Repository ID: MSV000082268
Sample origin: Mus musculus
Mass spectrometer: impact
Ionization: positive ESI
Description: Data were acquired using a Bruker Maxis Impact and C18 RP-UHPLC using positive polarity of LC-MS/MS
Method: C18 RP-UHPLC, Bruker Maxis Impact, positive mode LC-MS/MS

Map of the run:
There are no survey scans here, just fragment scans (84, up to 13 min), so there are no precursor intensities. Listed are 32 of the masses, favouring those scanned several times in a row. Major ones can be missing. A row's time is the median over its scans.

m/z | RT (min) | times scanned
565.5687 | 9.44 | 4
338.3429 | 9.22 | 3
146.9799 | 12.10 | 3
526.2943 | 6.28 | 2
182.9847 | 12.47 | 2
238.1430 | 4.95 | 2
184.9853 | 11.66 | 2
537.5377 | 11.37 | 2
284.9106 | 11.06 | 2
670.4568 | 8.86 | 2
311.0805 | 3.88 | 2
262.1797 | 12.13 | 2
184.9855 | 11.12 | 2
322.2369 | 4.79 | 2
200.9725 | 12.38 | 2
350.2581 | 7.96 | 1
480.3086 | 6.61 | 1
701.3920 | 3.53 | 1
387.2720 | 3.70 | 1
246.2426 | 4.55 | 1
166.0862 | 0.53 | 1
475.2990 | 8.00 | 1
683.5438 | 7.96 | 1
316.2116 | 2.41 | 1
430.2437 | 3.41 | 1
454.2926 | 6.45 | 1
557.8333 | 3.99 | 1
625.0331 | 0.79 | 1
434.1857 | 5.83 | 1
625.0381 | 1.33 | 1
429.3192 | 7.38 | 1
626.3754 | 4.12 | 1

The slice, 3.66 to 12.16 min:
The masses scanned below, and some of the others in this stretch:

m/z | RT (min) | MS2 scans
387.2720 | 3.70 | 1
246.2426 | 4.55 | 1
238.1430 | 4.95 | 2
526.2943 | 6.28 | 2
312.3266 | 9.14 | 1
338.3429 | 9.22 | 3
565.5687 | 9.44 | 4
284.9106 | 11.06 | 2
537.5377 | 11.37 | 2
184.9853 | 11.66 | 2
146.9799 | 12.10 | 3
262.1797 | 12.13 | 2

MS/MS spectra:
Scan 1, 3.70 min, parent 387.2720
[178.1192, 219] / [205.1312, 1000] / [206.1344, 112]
The ion is C20H36N4NaO2+.
Peak assignments:
- 205.1312 C10H18N2NaO+

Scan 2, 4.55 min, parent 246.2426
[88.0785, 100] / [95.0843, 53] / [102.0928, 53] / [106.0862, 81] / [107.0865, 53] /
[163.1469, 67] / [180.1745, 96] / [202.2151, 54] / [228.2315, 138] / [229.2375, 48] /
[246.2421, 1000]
The ion is C14H32NO2+.
Peak assignments:
- 95.0843 C7H11+
- 107.0865 C8H11+
- 180.1745 C12H22N+
- 202.2151 C12H28NO+
- 228.2315 C14H30NO+
- 246.2421 C14H32NO2+ precursor

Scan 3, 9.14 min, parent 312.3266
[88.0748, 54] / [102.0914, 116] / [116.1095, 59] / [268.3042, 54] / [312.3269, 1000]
Likely formula C20H41NO ([M+H]+, ion C20H42NO+).
Peak assignments:
- 88.0748 C4H10NO+
- 102.0914 C5H12NO+
- 312.3269 C20H42NO+ precursor

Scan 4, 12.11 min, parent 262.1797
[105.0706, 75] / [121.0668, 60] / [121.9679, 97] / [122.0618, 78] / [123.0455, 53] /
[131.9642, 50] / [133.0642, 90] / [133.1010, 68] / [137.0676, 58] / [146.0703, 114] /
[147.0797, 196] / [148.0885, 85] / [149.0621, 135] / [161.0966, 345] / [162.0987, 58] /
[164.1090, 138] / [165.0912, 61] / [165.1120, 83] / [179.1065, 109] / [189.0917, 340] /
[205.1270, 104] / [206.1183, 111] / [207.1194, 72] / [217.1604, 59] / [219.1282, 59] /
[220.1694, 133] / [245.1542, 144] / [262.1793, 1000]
The ion is C16H24NO2+.
Peak assignments:
- 105.0706 C8H9+
- 133.0642 C9H9O+
- 133.1010 C10H13+
- 147.0797 C10H11O+
- 148.0885 C10H12O+•
- 161.0966 C11H13O+
- 165.0912 C10H13O2+
- 179.1065 C11H15O2+
- 189.0917 C12H13O2+
- 206.1183 C12H16NO2+
- 217.1604 C15H21O+
- 220.1694 C14H22NO+
- 245.1542 C16H21O2+
- 262.1793 C16H24NO2+ precursor

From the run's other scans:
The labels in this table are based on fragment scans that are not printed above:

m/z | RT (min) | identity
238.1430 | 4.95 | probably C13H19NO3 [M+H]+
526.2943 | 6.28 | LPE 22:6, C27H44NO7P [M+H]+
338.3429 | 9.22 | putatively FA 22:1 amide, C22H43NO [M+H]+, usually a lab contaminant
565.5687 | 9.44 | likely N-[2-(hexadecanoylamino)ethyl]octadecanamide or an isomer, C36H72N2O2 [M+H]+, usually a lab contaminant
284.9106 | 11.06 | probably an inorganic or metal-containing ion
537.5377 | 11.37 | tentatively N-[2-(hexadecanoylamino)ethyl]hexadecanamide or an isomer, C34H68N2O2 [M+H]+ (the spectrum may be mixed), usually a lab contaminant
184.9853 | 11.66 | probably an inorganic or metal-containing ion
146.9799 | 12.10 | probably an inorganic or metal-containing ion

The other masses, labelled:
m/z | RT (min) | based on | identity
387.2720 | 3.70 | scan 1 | C20H36N4NaO2+
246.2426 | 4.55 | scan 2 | C14H32NO2+
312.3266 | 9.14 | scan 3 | probably C20H41NO [M+H]+
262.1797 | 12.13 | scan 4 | C16H24NO2+